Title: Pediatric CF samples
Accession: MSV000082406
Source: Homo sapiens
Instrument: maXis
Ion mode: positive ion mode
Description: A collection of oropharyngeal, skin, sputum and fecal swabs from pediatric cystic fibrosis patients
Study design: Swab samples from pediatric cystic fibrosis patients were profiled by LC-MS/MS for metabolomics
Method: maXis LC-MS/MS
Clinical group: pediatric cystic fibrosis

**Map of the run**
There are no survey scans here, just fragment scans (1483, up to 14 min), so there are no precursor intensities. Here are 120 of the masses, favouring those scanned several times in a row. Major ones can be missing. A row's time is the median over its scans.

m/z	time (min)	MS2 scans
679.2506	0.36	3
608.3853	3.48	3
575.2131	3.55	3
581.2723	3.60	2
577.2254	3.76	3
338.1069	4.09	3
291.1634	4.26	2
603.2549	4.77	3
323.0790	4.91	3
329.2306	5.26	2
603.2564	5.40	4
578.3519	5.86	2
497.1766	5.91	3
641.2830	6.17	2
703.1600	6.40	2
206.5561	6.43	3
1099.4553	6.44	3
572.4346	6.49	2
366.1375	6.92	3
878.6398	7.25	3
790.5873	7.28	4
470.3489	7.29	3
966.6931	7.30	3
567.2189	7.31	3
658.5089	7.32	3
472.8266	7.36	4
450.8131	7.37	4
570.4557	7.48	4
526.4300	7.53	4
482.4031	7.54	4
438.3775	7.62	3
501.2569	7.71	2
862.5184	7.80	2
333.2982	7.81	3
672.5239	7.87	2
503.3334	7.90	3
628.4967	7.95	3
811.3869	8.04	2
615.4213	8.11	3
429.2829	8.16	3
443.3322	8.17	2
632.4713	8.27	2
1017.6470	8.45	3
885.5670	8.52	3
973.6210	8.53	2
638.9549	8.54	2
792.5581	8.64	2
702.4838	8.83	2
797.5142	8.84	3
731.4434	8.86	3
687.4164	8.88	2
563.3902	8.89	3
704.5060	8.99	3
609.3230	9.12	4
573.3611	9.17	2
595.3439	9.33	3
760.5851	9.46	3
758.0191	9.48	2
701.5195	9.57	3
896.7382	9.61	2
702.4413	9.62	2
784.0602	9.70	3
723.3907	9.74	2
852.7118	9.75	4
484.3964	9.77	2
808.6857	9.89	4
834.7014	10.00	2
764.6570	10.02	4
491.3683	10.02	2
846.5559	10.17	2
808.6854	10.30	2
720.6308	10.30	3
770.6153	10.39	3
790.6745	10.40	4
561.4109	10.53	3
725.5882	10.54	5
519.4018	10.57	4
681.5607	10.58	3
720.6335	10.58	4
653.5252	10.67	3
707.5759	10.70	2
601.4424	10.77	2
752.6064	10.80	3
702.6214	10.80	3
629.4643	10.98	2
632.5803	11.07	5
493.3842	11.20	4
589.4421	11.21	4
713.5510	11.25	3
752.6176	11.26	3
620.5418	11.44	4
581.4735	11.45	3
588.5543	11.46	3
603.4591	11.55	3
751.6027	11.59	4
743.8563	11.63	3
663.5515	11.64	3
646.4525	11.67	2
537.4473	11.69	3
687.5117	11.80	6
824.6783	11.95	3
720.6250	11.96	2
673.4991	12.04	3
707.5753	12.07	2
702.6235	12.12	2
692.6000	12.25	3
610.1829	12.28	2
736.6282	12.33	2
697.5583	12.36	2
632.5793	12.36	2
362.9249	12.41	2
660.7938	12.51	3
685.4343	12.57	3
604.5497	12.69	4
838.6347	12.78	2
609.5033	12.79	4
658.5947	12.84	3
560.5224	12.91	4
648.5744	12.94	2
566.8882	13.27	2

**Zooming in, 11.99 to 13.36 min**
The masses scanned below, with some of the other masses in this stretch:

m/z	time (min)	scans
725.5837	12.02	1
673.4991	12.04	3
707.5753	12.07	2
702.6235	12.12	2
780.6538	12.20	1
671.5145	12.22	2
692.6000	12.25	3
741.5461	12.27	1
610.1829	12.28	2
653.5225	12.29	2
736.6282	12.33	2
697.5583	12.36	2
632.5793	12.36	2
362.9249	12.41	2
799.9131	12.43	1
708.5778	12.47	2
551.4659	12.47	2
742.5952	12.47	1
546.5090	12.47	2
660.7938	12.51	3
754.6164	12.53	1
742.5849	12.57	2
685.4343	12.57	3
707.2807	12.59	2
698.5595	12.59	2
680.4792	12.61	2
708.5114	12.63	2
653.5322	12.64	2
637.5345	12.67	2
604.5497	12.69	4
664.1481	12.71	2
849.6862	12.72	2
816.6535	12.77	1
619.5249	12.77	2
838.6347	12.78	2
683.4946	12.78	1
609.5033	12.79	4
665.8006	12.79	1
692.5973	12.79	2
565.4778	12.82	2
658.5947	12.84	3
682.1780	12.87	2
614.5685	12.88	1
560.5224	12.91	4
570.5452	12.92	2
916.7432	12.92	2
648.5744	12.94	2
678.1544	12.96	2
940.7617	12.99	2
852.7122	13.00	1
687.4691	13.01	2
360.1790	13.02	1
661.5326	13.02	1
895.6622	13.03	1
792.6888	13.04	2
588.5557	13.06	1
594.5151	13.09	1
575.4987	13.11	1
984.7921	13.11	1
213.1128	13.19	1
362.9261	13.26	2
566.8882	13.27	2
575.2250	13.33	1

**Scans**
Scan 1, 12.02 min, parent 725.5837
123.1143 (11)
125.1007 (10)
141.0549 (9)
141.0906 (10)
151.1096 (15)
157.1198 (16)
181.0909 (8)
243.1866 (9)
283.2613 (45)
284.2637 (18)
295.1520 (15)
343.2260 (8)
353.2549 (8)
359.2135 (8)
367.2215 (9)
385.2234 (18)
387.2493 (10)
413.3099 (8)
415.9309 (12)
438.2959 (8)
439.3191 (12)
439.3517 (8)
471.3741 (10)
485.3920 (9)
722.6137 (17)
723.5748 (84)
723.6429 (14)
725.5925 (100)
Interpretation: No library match. No formula scored well. Small ions: 141.0906 C8H13O2+, 141.0549 C7H9O3+.

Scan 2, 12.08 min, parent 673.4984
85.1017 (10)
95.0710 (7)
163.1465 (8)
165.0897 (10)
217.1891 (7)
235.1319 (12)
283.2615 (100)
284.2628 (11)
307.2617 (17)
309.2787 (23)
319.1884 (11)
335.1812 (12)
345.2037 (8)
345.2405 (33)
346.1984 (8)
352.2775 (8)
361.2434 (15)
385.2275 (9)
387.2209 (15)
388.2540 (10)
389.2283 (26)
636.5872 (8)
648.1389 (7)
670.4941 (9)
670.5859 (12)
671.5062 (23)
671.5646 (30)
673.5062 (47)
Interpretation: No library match. No formula scored well. Small ions: 85.1017 C6H13+.

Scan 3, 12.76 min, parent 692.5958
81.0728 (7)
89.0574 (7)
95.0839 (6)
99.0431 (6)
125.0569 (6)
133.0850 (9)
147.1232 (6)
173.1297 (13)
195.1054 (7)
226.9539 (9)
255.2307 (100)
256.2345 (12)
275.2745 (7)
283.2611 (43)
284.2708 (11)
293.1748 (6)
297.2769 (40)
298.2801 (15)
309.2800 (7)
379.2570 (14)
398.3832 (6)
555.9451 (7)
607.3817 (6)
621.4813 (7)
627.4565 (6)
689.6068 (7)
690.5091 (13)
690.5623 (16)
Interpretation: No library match. No formula scored well. Small ions: 147.1232 C5H15N4O+.

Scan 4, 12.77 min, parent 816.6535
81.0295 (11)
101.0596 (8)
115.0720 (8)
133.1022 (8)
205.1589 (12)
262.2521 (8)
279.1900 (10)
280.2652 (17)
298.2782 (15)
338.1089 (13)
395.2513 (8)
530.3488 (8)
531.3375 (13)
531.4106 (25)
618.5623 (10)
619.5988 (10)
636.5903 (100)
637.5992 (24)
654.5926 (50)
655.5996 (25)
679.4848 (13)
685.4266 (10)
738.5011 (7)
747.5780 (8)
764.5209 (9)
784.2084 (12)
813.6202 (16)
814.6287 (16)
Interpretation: Probably HexCer 40:1;O4, C46H89NO10, as [M+H]+. Estimated probability 0.74.
Assigned peaks: 101.0596 C5H9O2+ | 205.1589 C14H21O+ | 262.2521 C18H32N+ | 338.1089 C12H20NO10+ | 531.3375 C27H49NO9+• | 618.5623 C36H76NO6+ | 619.5988 C41H79O3+ | 636.5903 C40H78NO4+ | 654.5926 C44H78O3+• | 655.5996 C44H79O3+

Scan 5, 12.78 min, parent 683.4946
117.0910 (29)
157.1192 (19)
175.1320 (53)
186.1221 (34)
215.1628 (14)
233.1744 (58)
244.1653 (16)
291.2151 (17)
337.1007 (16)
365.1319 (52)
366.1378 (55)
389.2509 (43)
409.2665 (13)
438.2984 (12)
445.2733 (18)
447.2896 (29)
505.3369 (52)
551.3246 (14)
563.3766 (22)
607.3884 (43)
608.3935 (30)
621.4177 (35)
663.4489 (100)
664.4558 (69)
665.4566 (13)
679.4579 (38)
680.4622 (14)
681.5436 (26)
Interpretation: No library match. No formula scored well. Small ions: 117.0910 C6H13O2+.

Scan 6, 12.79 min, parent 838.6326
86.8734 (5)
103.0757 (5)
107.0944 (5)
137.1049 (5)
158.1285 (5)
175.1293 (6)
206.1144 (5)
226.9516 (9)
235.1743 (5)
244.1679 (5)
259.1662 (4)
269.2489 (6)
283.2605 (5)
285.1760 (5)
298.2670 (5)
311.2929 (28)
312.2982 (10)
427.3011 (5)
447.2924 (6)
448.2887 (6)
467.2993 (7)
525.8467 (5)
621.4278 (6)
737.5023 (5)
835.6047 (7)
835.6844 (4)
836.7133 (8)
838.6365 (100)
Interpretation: Comes out with scan 4, and together they fit one molecule, C46H89NO10, as [M+H]+ there and [M+Na]+ here. The ion is then C46H89NNaO10+.

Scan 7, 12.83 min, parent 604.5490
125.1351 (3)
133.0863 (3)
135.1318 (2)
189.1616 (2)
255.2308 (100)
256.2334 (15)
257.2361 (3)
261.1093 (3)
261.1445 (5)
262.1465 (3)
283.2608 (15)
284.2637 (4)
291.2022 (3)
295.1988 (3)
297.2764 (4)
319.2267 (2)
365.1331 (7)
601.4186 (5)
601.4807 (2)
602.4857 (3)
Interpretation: Best ion formula, uncertain: C35H74NO6+. Estimated probability 0.66.
Chance of each structure for C35H70O6 [M+NH4]+: 0.17 CCCCCCCCCCCCCOCCOCCOCCOCCOC(=O)CCCCCCCCCCCCC (in silico) | 0.83 none of these
Assigned peaks: 255.2308 C16H31O2+ | 283.2608 C18H35O2+ | 297.2764 C19H37O2+

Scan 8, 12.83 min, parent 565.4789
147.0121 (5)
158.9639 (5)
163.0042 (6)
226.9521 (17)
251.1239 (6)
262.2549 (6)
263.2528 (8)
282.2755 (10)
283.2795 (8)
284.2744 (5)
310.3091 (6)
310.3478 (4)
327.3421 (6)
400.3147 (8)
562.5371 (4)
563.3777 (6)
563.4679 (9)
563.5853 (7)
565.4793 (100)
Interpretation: Best ion formula, uncertain: C33H66NaO5+. Another ion of the same compound would help confirm this.

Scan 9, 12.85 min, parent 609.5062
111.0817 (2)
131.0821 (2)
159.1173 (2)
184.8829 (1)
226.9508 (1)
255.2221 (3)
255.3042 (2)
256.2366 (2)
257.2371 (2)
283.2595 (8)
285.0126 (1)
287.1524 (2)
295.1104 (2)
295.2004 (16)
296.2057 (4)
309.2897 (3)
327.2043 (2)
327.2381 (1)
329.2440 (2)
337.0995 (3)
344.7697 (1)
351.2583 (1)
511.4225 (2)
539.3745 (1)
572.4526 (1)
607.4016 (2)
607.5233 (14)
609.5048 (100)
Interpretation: Best ion formula, uncertain: C37H69O6+. This scan alone may not settle the call.

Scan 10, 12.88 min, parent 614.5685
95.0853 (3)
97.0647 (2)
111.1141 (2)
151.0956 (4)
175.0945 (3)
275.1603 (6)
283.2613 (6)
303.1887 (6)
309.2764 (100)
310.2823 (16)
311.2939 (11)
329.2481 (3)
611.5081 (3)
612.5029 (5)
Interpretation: Ion C37H76NO5+, likely [M+NH4]+ of C37H72O5; structure open. Estimated probability 0.80.
Assigned peaks: 151.0956 C6H15O4+ | 283.2613 C18H35O2+ | 309.2764 C20H37O2+ | 311.2939 C20H39O2+

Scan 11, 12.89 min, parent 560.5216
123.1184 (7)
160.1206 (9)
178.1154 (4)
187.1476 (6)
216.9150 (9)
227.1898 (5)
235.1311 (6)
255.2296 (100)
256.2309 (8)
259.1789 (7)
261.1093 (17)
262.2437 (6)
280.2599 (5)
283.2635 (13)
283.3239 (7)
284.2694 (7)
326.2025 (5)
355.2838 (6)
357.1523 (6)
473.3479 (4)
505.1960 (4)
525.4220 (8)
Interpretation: The ion is C33H70NO5+. This scan alone may not settle the call.

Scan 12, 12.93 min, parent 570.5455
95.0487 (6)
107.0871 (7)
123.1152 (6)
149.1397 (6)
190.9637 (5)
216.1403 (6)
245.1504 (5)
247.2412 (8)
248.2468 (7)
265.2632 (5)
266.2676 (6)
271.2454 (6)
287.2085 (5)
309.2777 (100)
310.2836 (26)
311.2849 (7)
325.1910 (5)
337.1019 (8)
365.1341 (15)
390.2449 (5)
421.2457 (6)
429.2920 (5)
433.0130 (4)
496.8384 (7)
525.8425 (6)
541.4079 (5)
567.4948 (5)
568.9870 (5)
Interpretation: Best ion formula, uncertain: C35H72NO4+. This scan alone may not settle the call. Estimated probability 0.73.
Assigned peaks: 95.0487 C6H7O+ | 247.2412 C18H31+ | 309.2777 C20H37O2+

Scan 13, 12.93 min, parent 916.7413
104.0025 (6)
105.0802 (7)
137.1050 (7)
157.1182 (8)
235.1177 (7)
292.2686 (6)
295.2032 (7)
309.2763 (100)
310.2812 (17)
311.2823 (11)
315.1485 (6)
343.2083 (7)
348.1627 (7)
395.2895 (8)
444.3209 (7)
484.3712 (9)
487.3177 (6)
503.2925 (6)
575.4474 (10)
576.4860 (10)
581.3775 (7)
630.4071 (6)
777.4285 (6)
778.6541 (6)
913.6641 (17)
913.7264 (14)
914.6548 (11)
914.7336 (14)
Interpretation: Best ion formula, uncertain: C59H98NO6+.
Assigned peaks: 235.1177 C10H19O6+ | 309.2763 C20H37O2+ | 487.3177 C33H43O3+ | 503.2925 C36H39O2+

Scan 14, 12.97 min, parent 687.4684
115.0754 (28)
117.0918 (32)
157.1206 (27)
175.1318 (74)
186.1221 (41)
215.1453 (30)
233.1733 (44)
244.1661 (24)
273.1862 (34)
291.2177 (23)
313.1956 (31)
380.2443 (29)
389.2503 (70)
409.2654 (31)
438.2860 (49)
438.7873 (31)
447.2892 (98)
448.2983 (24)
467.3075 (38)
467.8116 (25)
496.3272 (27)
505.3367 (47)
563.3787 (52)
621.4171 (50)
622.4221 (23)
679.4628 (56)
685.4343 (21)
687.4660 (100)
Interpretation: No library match. No formula scored well. Small ions: 115.0754 C6H11O2+.

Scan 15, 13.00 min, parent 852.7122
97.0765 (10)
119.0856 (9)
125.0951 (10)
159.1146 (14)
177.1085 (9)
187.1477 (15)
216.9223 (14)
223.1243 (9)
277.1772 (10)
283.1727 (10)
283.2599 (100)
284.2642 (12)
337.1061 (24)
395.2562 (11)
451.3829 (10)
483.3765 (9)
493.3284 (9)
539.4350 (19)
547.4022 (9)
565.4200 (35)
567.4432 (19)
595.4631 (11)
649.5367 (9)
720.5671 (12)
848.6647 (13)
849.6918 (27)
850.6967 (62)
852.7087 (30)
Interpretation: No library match. No formula scored well. Small ions: 119.0856 C9H11+, 97.0765 C5H9N2+.

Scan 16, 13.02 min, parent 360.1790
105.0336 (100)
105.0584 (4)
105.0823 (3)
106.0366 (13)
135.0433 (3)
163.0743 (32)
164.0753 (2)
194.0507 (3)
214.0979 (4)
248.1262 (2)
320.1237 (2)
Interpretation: Best ion formula, uncertain: C20H26NO5+. Estimated probability 0.63.
Chance of each structure for C20H22O5 [M+NH4]+: 0.29 Di(propylene glycol) dibenzoate, CC(COCC(C)OC(=O)c1ccccc1)OC(=O)c1ccccc1 | 0.19 2-(2-benzoyloxypropoxy)propyl benzoate, CC(COC(=O)c1ccccc1)OCC(C)OC(=O)c1ccccc1 | 0.06 2-(1-benzoyloxypropan-2-yloxy)propyl benzoate, CC(COC(=O)c1ccccc1)OC(C)COC(=O)c1ccccc1 | 0.04 3-(3-benzoyloxypropoxy)propyl benzoate, O=C(OCCCOCCCOC(=O)c1ccccc1)c1ccccc1 | 0.42 none of these
Assigned peaks: 105.0336 C7H5O+ | 163.0743 C10H11O2+

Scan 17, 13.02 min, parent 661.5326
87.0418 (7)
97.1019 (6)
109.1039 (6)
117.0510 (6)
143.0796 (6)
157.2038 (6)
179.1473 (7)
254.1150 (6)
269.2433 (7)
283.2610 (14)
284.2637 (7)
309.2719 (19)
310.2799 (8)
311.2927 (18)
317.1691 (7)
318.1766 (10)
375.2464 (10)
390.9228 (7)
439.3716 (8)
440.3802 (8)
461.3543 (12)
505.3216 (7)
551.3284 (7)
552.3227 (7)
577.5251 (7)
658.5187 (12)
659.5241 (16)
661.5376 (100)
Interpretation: Best ion formula, uncertain: C39H74NaO6+. This scan alone may not settle the call.

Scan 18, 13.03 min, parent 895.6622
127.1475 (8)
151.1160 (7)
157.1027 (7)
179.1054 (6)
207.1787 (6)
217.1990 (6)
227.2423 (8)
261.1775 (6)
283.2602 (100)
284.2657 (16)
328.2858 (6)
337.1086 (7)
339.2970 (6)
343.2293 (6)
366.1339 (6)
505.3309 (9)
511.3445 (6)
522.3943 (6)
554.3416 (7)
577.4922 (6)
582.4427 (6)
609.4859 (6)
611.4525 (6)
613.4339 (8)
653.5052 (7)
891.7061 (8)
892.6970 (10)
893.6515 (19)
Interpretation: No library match. No formula scored well. Small ions: 127.1475 C9H19+.

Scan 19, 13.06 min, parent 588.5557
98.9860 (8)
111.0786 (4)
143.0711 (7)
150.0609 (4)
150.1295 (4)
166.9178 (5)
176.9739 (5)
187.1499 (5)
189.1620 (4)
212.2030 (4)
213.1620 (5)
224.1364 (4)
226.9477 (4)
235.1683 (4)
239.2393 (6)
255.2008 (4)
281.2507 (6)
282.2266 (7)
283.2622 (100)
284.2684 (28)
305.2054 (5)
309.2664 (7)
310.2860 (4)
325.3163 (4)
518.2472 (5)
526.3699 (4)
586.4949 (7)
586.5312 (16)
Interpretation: Ion C35H74NO5+, likely [M+NH4]+ of C35H70O5; structure open. This scan alone may not settle the call. Estimated probability 0.83.
Chance of each structure for C35H70O5 [M+NH4]+: 0.42 2-[2-(2-tridecoxyethoxy)ethoxy]ethyl hexadecanoate, CCCCCCCCCCCCCCCC(=O)OCCOCCOCCOCCCCCCCCCCCCC | 0.58 none of these
Assigned peaks: 283.2622 C18H35O2+

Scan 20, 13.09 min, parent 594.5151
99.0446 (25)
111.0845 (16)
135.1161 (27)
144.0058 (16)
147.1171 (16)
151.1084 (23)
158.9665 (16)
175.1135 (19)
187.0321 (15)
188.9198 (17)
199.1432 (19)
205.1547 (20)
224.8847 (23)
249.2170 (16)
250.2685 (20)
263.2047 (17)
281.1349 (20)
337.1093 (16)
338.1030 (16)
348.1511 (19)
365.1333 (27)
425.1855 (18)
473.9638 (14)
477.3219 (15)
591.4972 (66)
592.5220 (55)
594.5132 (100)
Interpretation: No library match. No formula scored well. Small ions: 147.1171 C11H15+, 135.1161 C10H15+, 99.0446 C5H7O2+.

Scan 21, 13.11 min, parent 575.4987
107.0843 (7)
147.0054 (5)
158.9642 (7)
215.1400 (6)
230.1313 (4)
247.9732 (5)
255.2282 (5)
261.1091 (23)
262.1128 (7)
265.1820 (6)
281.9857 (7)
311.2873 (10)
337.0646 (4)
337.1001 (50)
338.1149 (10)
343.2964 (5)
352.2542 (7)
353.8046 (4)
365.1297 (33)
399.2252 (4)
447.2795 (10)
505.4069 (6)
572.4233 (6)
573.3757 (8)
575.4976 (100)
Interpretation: Best ion formula, uncertain: C35H68NaO4+. Another ion of the same compound would help confirm this.

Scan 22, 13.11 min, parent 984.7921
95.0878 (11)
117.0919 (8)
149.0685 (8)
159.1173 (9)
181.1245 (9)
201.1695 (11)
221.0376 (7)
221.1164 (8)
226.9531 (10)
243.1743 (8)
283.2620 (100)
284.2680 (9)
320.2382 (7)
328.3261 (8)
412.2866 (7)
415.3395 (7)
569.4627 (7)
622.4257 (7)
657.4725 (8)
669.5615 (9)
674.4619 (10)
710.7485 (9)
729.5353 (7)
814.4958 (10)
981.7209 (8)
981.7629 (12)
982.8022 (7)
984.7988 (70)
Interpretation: Best ion formula, uncertain: C64H106NO6+.
Assigned peaks: 159.1173 C12H15+ | 221.1164 C13H17O3+ | 243.1743 C17H23O+ | 283.2620 C18H35O2+ | 415.3395 C24H47O5+ | 669.5615 C47H73O2+ | 710.7485 C50H96N+ | 984.7988 precursor

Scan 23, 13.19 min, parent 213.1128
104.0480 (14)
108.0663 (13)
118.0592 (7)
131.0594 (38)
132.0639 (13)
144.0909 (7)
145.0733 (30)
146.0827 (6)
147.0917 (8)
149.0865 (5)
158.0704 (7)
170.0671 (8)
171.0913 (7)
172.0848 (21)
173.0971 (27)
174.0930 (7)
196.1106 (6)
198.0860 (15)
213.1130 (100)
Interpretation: Best ion formula, uncertain: C12H13N4+. This scan alone may not settle the call.

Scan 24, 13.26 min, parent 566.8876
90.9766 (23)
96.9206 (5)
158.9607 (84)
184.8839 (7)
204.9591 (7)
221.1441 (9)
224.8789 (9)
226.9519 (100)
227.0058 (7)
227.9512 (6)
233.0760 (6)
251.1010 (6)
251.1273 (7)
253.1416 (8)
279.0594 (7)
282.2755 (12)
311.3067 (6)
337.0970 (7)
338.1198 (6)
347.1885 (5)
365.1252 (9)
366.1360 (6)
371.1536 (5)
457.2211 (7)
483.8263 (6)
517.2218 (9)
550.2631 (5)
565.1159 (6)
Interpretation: Reads as salt cluster ion. This scan alone may not settle the call. Estimated probability 0.73.

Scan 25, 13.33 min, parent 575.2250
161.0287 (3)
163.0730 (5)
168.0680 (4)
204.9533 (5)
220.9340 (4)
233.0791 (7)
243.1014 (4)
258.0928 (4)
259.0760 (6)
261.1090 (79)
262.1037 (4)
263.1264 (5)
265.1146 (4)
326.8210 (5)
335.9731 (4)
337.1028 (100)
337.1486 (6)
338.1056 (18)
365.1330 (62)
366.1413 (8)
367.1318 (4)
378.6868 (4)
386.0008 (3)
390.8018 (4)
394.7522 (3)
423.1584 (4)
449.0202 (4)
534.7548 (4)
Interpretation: Ion C31H36NaO9+, likely [M+Na]+ of C31H36O9; structure open. This scan alone may not settle the call. Estimated probability 0.72.
Assigned peaks: 163.0730 C8H12NaO2+ | 233.0791 C13H13O4+ | 259.0760 C18H11O2+ | 261.1090 C13H18NaO4+ | 263.1264 C15H19O4+ | 337.1028 C18H18NaO5+ | 337.1486 C14H25O9+ | 365.1330 C20H22NaO5+

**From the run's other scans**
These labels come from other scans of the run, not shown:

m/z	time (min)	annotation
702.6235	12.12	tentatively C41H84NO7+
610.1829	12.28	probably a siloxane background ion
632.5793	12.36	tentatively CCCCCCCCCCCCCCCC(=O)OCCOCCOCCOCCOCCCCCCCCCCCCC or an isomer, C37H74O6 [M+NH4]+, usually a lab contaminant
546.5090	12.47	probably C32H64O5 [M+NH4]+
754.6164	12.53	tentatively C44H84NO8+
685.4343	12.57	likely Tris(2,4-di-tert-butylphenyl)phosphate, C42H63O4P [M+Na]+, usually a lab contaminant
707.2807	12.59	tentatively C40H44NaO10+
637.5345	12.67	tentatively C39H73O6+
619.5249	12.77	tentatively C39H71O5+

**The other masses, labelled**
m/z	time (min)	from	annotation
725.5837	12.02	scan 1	unknown
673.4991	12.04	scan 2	unknown
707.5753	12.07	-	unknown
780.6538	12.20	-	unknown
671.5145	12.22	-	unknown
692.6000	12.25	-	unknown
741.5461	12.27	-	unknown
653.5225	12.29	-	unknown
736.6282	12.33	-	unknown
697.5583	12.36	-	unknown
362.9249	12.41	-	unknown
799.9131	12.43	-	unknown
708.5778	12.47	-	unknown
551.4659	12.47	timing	probably [M+Na]+ of the molecule that gives 546.5090 (C32H64O5)
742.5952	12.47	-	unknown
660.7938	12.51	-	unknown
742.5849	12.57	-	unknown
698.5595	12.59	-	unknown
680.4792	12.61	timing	probably [M+NH4]+ of the molecule that gives 685.4343 (likely Tris(2,4-di-tert-butylphenyl)phosphate), usually a lab contaminant
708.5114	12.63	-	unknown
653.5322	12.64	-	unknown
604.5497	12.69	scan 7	tentatively C35H74NO6+
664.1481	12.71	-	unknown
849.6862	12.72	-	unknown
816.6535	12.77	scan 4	likely HexCer 40:1;O4, C46H89NO10 [M+H]+
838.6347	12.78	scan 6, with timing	probably [M+Na]+ of the molecule that gives 816.6535 (likely HexCer 40:1;O4)
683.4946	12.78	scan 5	unknown
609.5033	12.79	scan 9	tentatively C37H69O6+
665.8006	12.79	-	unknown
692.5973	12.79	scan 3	unknown
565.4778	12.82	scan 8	tentatively C33H66NaO5+
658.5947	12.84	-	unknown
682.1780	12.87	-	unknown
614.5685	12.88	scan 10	probably C37H72O5 [M+NH4]+
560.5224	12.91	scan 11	probably C33H70NO5+
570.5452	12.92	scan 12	tentatively C35H72NO4+
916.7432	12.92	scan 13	tentatively C59H98NO6+
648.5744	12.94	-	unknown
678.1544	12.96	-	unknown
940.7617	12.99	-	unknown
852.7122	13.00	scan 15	unknown
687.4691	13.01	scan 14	unknown
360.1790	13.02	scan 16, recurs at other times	tentatively C20H26NO5+ (perhaps background, or a peak's tail)
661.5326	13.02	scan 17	tentatively C39H74NaO6+
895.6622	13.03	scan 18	unknown
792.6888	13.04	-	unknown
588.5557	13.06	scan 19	probably C35H70O5 [M+NH4]+
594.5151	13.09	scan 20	unknown
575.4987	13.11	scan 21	tentatively C35H68NaO4+
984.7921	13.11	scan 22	tentatively C64H106NO6+
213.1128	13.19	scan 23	tentatively C12H13N4+
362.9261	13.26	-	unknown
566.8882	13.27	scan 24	probably a salt cluster ion
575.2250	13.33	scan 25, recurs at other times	probably C31H36O9 [M+Na]+ (perhaps background, or a peak's tail)

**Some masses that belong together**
- At 12.47 min, 2 masses probably come from one molecule, C32H64O5: 546.5090 [M+NH4]+ and 551.4659 [M+Na]+.
- At 12.57 min, 2 masses probably come from one molecule, likely Tris(2,4-di-tert-butylphenyl)phosphate (C42H63O4P), usually a lab contaminant: 685.4343 [M+Na]+ and 680.4792 [M+NH4]+.
- At 12.77 min, 2 masses probably come from one molecule, likely HexCer 40:1;O4 (C46H89NO10): 816.6535 [M+H]+ and 838.6347 [M+Na]+.